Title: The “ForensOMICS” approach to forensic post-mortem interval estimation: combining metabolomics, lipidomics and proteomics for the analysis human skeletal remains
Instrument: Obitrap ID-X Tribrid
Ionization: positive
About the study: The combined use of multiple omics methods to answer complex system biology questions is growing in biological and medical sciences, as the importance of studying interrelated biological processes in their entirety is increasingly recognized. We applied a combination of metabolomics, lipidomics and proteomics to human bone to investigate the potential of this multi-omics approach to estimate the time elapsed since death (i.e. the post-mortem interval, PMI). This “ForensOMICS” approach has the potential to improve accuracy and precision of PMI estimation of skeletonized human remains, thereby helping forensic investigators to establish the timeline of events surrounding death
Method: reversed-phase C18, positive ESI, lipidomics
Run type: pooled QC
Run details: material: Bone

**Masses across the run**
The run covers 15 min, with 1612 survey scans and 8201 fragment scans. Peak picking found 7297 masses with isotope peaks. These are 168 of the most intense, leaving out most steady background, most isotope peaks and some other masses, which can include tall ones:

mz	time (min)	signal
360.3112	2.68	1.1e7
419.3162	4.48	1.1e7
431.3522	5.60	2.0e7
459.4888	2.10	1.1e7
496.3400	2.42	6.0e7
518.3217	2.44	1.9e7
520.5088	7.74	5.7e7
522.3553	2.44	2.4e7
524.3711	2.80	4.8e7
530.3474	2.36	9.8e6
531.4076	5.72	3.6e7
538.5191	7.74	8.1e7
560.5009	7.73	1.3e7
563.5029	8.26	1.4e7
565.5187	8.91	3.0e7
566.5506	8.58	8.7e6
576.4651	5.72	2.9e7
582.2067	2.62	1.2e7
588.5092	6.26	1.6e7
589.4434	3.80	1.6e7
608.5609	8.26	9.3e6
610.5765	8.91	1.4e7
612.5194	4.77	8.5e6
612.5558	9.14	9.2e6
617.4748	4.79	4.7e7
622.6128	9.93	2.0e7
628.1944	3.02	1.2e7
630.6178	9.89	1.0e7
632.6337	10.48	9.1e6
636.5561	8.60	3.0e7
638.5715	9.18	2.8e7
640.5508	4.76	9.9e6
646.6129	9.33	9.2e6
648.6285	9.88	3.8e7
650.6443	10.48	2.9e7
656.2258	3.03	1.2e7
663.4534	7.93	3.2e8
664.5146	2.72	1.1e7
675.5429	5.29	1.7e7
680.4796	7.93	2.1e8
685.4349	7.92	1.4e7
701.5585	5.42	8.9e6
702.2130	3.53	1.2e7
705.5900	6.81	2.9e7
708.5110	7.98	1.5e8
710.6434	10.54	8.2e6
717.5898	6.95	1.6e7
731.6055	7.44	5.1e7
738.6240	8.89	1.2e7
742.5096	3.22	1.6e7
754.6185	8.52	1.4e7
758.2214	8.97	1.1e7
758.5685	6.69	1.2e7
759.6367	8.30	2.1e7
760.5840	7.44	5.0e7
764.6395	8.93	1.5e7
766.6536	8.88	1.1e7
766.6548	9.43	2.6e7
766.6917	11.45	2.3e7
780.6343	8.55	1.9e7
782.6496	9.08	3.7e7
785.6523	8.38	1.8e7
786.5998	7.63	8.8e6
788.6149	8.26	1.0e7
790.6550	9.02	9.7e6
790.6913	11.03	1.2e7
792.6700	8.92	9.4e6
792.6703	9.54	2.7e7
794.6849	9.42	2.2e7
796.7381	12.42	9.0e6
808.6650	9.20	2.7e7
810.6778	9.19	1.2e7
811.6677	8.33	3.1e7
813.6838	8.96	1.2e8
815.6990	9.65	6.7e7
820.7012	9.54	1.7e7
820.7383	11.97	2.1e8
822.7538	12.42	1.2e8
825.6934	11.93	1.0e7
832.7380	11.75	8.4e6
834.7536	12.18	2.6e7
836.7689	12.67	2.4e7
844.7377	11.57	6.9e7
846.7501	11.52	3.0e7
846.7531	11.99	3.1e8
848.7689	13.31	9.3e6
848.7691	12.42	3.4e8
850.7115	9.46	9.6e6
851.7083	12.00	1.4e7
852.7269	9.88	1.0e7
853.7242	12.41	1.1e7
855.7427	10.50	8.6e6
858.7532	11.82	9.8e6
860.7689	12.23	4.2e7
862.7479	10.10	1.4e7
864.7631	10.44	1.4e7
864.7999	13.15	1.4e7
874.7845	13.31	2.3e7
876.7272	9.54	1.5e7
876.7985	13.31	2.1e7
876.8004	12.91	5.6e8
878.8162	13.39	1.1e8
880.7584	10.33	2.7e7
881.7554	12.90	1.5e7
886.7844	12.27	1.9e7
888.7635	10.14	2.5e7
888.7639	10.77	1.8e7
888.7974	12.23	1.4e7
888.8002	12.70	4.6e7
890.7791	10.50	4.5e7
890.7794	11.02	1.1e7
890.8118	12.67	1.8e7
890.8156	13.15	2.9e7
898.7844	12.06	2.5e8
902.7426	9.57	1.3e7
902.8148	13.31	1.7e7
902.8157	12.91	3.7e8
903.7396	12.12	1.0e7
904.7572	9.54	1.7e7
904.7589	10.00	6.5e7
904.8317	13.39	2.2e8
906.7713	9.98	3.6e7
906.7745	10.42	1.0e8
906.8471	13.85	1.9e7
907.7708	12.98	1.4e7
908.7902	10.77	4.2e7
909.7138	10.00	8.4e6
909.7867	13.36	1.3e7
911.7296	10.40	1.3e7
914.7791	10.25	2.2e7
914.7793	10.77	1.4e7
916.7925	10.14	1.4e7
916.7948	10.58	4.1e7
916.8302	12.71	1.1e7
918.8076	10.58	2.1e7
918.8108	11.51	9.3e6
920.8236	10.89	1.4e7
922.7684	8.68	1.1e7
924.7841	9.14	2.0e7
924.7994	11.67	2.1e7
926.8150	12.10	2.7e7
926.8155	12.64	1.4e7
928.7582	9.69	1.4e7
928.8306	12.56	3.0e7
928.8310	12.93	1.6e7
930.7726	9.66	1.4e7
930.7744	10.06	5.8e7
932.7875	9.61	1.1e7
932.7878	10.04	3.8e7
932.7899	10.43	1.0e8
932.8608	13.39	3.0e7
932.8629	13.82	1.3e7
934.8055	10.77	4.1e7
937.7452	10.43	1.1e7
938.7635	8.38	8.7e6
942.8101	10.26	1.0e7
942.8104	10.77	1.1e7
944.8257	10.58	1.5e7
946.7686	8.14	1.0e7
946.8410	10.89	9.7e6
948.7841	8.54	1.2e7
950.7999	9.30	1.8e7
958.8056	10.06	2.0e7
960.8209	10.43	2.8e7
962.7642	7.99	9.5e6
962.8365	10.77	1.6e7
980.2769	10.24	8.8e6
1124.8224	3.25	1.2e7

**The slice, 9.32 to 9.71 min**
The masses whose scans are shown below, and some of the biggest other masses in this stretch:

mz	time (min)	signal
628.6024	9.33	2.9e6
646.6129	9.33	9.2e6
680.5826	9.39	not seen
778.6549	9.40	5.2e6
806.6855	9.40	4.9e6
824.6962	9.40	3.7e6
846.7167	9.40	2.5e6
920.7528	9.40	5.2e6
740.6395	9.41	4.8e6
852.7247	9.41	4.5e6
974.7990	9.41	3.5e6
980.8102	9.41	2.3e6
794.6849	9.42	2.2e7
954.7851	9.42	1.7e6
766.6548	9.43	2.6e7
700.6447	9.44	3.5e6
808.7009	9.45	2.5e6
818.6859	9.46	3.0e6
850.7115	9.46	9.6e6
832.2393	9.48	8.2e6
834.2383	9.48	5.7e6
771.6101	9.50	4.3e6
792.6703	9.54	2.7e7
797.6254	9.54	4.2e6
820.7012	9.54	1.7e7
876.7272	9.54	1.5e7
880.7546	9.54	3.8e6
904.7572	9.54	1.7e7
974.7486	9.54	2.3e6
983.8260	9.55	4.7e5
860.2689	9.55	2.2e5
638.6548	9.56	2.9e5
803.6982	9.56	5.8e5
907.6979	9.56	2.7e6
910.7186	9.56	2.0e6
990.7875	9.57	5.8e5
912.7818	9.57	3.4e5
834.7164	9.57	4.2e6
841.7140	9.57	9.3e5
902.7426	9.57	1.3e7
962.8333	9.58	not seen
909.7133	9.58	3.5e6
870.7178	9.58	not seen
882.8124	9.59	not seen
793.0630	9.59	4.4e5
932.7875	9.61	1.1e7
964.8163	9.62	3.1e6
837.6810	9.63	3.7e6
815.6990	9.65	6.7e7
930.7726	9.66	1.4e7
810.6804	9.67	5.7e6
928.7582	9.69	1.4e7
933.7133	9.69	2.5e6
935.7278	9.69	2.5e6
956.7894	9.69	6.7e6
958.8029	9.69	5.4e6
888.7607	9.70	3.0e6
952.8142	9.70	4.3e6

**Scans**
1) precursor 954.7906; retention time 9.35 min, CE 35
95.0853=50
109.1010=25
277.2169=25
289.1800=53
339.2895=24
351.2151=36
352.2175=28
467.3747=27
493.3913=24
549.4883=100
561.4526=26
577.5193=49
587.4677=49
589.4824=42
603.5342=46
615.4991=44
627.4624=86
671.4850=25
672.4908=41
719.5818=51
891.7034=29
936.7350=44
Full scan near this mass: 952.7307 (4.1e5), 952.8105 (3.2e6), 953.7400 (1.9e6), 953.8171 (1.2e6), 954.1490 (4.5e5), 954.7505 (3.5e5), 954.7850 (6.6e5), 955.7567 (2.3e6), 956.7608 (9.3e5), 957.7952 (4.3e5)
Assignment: Low-mass fragments fit 109.1010 C8H13+, 95.0853 C7H11+. The spectrum may be mixed.

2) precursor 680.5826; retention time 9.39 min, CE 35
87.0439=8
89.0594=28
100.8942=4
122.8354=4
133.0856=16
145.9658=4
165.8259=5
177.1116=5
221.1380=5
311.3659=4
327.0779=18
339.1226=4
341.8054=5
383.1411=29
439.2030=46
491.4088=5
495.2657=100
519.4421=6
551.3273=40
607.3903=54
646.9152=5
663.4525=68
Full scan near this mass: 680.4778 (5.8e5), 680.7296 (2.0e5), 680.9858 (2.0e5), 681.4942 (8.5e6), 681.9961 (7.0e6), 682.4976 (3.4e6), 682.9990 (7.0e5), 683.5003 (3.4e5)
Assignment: Tentative composition C41H78NO6+. Much of the strong signal is not assigned to this ion.

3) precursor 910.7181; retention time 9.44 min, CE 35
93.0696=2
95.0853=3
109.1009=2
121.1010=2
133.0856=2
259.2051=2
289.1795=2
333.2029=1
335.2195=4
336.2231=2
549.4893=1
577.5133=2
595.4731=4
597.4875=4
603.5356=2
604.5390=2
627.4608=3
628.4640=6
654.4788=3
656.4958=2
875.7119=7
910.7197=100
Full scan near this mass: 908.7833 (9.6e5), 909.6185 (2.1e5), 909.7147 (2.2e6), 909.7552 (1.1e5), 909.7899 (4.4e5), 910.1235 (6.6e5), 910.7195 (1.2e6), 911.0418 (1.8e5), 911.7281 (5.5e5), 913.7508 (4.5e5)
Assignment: Low-mass fragments fit 121.1010 C9H13+, 109.1009 C8H13+, 95.0853 C7H11+, 93.0696 C7H9+.

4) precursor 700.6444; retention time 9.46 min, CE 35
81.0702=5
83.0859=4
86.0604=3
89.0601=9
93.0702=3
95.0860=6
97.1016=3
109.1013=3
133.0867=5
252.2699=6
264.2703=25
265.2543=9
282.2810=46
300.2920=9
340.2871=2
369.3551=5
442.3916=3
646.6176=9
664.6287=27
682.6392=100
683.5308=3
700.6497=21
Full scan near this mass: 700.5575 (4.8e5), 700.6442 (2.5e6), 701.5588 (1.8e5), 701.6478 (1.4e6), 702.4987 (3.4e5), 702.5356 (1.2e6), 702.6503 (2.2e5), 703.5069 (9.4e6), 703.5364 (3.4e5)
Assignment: Tentative composition C42H86NO6+. This ion alone may not settle the call.

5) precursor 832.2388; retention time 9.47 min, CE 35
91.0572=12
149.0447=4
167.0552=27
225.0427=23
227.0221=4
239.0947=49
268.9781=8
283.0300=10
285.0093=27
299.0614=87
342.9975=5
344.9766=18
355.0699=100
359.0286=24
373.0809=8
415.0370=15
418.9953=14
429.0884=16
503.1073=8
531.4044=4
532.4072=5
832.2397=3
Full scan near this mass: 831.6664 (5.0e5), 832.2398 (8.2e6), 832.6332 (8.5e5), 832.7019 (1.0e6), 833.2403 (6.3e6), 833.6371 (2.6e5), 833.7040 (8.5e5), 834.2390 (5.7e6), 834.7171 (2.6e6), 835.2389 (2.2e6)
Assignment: Likely siloxane background ion. (p = 0.95)

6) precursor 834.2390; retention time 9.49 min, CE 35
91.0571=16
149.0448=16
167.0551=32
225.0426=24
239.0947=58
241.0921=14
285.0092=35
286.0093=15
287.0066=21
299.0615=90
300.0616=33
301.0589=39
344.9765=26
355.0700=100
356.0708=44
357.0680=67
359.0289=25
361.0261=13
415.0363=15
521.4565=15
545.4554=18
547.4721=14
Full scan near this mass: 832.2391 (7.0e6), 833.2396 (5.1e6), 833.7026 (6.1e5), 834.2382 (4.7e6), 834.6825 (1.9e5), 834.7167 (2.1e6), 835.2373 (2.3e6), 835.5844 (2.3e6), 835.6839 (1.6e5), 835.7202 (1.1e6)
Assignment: Unassigned.

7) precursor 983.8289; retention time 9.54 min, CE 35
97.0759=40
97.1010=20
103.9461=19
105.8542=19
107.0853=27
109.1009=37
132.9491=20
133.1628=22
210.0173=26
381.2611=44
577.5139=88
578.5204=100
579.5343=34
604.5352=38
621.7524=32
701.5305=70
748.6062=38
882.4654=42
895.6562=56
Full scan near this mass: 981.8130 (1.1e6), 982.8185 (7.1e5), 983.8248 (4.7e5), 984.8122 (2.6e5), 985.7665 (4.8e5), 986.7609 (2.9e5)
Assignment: Low-mass fragments fit 109.1009 C8H13+, 107.0853 C8H11+, 97.1010 C7H13+, 97.0759 C5H9N2+.

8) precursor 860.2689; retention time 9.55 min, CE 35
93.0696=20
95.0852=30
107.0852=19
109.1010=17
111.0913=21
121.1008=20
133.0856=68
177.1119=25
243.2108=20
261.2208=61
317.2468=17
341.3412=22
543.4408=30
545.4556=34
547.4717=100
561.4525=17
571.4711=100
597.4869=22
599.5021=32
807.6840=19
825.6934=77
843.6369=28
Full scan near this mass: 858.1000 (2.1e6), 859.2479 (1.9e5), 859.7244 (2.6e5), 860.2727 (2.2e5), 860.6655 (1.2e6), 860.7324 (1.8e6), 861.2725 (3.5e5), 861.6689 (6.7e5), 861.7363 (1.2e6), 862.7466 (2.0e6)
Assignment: Low-mass fragments fit 121.1008 C9H13+, 111.0913 C6H11N2+, 109.1010 C8H13+, 107.0852 C8H11+, 95.0852 C7H11+, 93.0696 C7H9+. The spectrum may be mixed.

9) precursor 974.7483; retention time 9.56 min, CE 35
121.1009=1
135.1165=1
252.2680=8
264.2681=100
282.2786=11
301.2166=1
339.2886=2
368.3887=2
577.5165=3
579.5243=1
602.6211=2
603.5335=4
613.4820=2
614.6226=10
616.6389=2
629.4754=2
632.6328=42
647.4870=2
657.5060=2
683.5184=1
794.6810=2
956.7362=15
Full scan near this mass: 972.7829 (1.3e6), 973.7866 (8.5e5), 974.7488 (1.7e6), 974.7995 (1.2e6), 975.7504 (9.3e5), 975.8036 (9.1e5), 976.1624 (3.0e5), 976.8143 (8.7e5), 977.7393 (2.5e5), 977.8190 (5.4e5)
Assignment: C54H104NO13+; most likely C54H103NO13 as [M+H]+. No structure assigned. (p = 0.98). Likely class: Sphingolipids.
Peak assignments: 252.2680 = C17H34N+; 264.2681 = C18H34N+; 282.2786 = C18H36NO+; 614.6226 = C42H80NO+; 632.6328 = C42H82NO2+; 956.7362 = C54H102NO12+

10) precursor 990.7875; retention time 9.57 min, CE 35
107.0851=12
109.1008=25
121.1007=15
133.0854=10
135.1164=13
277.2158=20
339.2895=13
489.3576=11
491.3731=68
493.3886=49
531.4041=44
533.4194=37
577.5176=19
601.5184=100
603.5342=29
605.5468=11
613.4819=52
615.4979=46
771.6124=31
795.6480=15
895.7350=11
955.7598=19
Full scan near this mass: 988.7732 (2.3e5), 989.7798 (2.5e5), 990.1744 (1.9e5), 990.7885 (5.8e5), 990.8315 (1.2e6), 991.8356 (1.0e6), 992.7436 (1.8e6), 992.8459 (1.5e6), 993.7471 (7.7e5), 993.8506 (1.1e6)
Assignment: Low-mass fragments fit 135.1164 C10H15+, 121.1007 C9H13+, 109.1008 C8H13+, 107.0851 C8H11+. The spectrum may be mixed.

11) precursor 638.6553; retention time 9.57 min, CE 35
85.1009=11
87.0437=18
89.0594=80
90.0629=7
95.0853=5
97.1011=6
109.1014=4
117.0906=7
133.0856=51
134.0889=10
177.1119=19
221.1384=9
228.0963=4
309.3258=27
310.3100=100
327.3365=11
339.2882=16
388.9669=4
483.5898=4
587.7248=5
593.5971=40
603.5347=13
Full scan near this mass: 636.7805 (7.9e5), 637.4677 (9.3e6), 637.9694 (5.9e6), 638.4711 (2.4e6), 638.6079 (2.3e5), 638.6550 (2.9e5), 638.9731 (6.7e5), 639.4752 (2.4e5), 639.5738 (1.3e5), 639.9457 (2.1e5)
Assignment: Neutral losses: C2H7N to 593.5971. Low-mass fragments fit 117.0906 C6H13O2+, 97.1011 C7H13+, 89.0594 C4H9O2+, 87.0437 C4H7O2+, 85.1009 C6H13+. The spectrum may be mixed.

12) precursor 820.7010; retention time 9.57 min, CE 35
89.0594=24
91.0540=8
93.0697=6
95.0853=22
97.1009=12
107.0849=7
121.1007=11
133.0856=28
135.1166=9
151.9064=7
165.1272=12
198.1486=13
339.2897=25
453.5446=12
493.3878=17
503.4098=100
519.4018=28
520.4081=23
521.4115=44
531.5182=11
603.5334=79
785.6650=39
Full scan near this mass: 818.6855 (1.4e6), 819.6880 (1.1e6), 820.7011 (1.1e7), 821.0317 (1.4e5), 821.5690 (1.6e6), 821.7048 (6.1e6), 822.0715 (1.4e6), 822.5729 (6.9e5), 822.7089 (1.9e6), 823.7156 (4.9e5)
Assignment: Tentative composition C50H94NO7+.
Peak assignments: 91.0540 = C7H7+; 93.0697 = C7H9+; 95.0853 = C7H11+; 97.1009 = C7H13+; 107.0849 = C8H11+; 121.1007 = C9H13+; 135.1166 = C10H15+; 165.1272 = C11H17O+; 198.1486 = C11H20NO2+; 339.2897 = C21H39O3+; 493.3878 = C30H53O5+; 503.4098 = C32H55O4+; 519.4018 = C32H55O5+; 603.5334 = C39H71O4+; 785.6650 = C50H89O6+

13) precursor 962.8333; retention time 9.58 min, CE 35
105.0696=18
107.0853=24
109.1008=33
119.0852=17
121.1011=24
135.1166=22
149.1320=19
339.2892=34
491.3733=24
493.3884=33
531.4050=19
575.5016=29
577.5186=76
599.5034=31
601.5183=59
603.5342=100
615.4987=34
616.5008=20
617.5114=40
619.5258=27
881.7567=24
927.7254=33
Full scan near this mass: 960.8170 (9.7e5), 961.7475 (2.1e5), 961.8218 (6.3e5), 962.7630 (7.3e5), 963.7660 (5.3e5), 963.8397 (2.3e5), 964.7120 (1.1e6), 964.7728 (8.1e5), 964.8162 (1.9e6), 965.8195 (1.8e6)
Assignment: Low-mass fragments fit 149.1320 C11H17+, 135.1166 C10H15+, 121.1011 C9H13+, 119.0852 C9H11+, 109.1008 C8H13+, 107.0853 C8H11+, 105.0696 C8H9+.

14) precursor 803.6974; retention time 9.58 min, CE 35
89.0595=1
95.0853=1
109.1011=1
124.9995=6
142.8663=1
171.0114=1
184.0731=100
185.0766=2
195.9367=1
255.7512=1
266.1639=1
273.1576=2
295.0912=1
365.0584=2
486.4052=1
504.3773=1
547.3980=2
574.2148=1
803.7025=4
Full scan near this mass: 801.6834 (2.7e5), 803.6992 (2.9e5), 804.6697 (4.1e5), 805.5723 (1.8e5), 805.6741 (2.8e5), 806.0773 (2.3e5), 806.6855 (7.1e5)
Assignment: Fragments are those of a sphingomyelin. Mass fits SM 41:0;O2, C46H95N2O6P, as [M+H]+. Only the total of carbons and double bonds is known.
Peak assignments: 124.9995 = C2H6O4P+; 184.0731 = C5H15NO4P+; 803.7025 = precursor

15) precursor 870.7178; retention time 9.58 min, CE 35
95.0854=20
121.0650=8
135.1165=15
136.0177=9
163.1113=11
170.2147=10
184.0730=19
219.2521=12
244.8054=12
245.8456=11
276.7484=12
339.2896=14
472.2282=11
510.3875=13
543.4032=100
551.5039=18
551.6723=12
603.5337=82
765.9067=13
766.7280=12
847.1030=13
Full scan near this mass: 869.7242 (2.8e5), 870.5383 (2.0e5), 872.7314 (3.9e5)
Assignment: Low-mass fragments fit 163.1113 C11H15O+, 135.1165 C10H15+, 121.0650 C8H9O+, 95.0854 C7H11+.

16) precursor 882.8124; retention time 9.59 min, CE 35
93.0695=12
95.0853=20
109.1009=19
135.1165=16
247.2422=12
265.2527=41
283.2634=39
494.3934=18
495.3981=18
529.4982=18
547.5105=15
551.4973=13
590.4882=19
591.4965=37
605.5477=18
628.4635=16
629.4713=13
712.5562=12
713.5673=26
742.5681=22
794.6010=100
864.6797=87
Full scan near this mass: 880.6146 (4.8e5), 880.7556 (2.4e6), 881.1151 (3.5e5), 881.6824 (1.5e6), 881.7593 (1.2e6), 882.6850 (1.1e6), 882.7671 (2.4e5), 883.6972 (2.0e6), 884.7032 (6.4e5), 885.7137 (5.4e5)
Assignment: Tentative composition C54H108NO7+. A better scan would help confirm this.

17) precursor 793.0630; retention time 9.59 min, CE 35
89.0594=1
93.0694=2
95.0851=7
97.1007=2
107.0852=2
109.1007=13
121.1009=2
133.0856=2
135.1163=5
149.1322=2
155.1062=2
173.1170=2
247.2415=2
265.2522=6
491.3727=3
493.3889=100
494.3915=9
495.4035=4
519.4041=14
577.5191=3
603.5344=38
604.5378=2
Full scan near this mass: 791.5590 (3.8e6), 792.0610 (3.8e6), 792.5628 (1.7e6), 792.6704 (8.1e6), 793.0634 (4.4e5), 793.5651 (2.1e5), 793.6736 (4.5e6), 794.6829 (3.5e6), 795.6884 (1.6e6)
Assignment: Low-mass fragments fit 109.1007 C8H13+, 95.0851 C7H11+. The spectrum may be mixed.

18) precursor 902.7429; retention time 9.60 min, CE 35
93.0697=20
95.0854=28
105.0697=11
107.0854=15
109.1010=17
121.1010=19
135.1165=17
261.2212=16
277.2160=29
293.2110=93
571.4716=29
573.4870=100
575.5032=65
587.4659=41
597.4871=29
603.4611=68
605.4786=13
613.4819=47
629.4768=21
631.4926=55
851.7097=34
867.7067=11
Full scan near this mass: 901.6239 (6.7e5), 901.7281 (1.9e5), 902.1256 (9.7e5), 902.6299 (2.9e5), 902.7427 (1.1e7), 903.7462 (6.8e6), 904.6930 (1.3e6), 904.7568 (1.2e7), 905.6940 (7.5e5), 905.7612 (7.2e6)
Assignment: C55H100NO8+; most likely C55H96O8 as [M+NH4]+. No structure assigned. (p = 0.96). Likely class: Glycerolipids.
Peak assignments: 93.0697 = C7H9+; 95.0854 = C7H11+; 105.0697 = C8H9+; 107.0854 = C8H11+; 109.1010 = C8H13+; 121.1010 = C9H13+; 135.1165 = C10H15+; 261.2212 = C18H29O+; 277.2160 = C18H29O2+; 293.2110 = C18H29O3+; 571.4716 = C37H63O4+; 573.4870 = C37H65O4+; 575.5032 = C37H67O4+; 587.4659 = C37H63O5+; 597.4871 = C39H65O4+; 603.4611 = C37H63O6+; 605.4786 = C37H65O6+; 613.4819 = C39H65O5+; 629.4768 = C39H65O6+; 631.4926 = C39H67O6+; 867.7067 = C55H95O7+

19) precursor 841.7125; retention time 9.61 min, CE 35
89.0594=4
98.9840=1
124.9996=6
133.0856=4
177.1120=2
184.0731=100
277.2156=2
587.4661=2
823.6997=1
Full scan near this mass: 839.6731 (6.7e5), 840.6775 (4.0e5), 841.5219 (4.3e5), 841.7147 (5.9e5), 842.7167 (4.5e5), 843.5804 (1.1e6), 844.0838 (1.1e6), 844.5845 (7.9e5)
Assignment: Fragments are those of a sphingomyelin. Mass fits SM 44:2;O2, C49H97N2O6P, as [M+H]+. Sum composition; the individual chains are not resolved.
Peak assignments: 124.9996 = C2H6O4P+; 184.0731 = C5H15NO4P+

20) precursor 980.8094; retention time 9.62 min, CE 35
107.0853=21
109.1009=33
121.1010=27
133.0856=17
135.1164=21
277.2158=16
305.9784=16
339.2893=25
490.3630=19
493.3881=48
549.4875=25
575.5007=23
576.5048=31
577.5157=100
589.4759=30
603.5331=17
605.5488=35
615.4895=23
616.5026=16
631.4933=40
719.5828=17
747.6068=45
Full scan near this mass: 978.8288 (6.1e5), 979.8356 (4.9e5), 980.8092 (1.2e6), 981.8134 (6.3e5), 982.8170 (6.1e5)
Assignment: Low-mass fragments fit 135.1164 C10H15+, 121.1010 C9H13+, 109.1009 C8H13+, 107.0853 C8H11+.

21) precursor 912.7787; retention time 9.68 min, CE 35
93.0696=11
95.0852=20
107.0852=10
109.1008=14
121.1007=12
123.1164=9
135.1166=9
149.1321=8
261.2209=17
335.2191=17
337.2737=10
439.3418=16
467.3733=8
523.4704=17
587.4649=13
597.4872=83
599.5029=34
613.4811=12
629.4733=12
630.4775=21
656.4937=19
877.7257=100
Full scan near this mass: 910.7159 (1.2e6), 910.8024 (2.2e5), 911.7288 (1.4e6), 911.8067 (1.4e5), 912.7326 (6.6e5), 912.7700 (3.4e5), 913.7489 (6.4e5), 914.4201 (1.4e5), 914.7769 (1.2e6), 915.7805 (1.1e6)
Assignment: Low-mass fragments fit 149.1321 C11H17+, 135.1166 C10H15+, 123.1164 C9H15+, 121.1007 C9H13+, 109.1008 C8H13+, 107.0852 C8H11+, 95.0852 C7H11+, 93.0696 C7H9+. The spectrum may be mixed.

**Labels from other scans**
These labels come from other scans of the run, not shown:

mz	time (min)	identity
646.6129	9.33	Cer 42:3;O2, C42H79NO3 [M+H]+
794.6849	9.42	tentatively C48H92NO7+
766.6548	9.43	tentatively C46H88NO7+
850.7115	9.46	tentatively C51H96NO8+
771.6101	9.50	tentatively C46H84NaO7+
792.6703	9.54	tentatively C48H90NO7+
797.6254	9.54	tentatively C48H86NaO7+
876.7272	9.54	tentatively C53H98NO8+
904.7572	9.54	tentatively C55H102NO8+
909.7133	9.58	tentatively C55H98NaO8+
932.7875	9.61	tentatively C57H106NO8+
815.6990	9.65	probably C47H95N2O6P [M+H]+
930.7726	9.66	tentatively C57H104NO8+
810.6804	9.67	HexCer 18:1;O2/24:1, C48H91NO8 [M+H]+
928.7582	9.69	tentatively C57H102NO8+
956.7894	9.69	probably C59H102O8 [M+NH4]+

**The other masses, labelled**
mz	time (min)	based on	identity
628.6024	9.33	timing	probably [M+H-H2O]+ of the molecule that gives 646.6129 (Cer 42:3;O2)
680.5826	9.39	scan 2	tentatively C41H78NO6+ (the spectrum may be mixed) (not in the survey scan, so doubtful)
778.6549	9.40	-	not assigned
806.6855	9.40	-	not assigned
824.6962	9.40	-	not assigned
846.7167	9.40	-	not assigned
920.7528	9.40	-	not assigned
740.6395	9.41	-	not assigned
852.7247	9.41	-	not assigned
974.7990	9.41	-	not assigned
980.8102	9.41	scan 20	not assigned
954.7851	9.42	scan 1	not assigned
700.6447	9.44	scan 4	tentatively C42H86NO6+
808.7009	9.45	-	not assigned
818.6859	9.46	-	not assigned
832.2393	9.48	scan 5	probably a siloxane background ion
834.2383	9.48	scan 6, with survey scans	probably an isotope peak of 832.2393
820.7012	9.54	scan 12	tentatively C50H94NO7+
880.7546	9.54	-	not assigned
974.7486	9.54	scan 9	probably C54H103NO13 [M+H]+
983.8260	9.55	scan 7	not assigned
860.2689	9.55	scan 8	not assigned
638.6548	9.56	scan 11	not assigned
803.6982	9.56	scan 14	SM 41:0;O2, C46H95N2O6P [M+H]+
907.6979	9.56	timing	probably [M+Na]+ of the molecule that gives 902.7426 (C55H96O8)
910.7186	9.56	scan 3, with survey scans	probably an isotope peak of 909.7133
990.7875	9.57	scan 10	not assigned
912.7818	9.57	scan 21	not assigned
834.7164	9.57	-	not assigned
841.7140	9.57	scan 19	SM 44:2;O2, C49H97N2O6P [M+H]+
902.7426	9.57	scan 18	probably C55H96O8 [M+NH4]+
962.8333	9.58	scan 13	not assigned
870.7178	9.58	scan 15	not assigned
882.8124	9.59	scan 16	tentatively C54H108NO7+ (not in the survey scan, so doubtful)
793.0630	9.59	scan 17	not assigned
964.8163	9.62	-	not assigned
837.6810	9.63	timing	probably [M+Na]+ of the molecule that gives 815.6990 (C47H95N2O6P)
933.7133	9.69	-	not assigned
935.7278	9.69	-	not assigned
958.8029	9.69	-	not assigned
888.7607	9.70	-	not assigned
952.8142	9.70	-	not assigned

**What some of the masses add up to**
- At 9.33 min, 2 masses probably come from one molecule, Cer 42:3;O2 (C42H79NO3): 646.6129 [M+H]+ and 628.6024 [M+H-H2O]+.
- At 9.57 min, 2 masses probably come from one molecule, C55H96O8: 902.7426 [M+NH4]+ and 907.6979 [M+Na]+.
- At 9.65 min, 2 masses probably come from one molecule, C47H95N2O6P: 815.6990 [M+H]+ and 837.6810 [M+Na]+.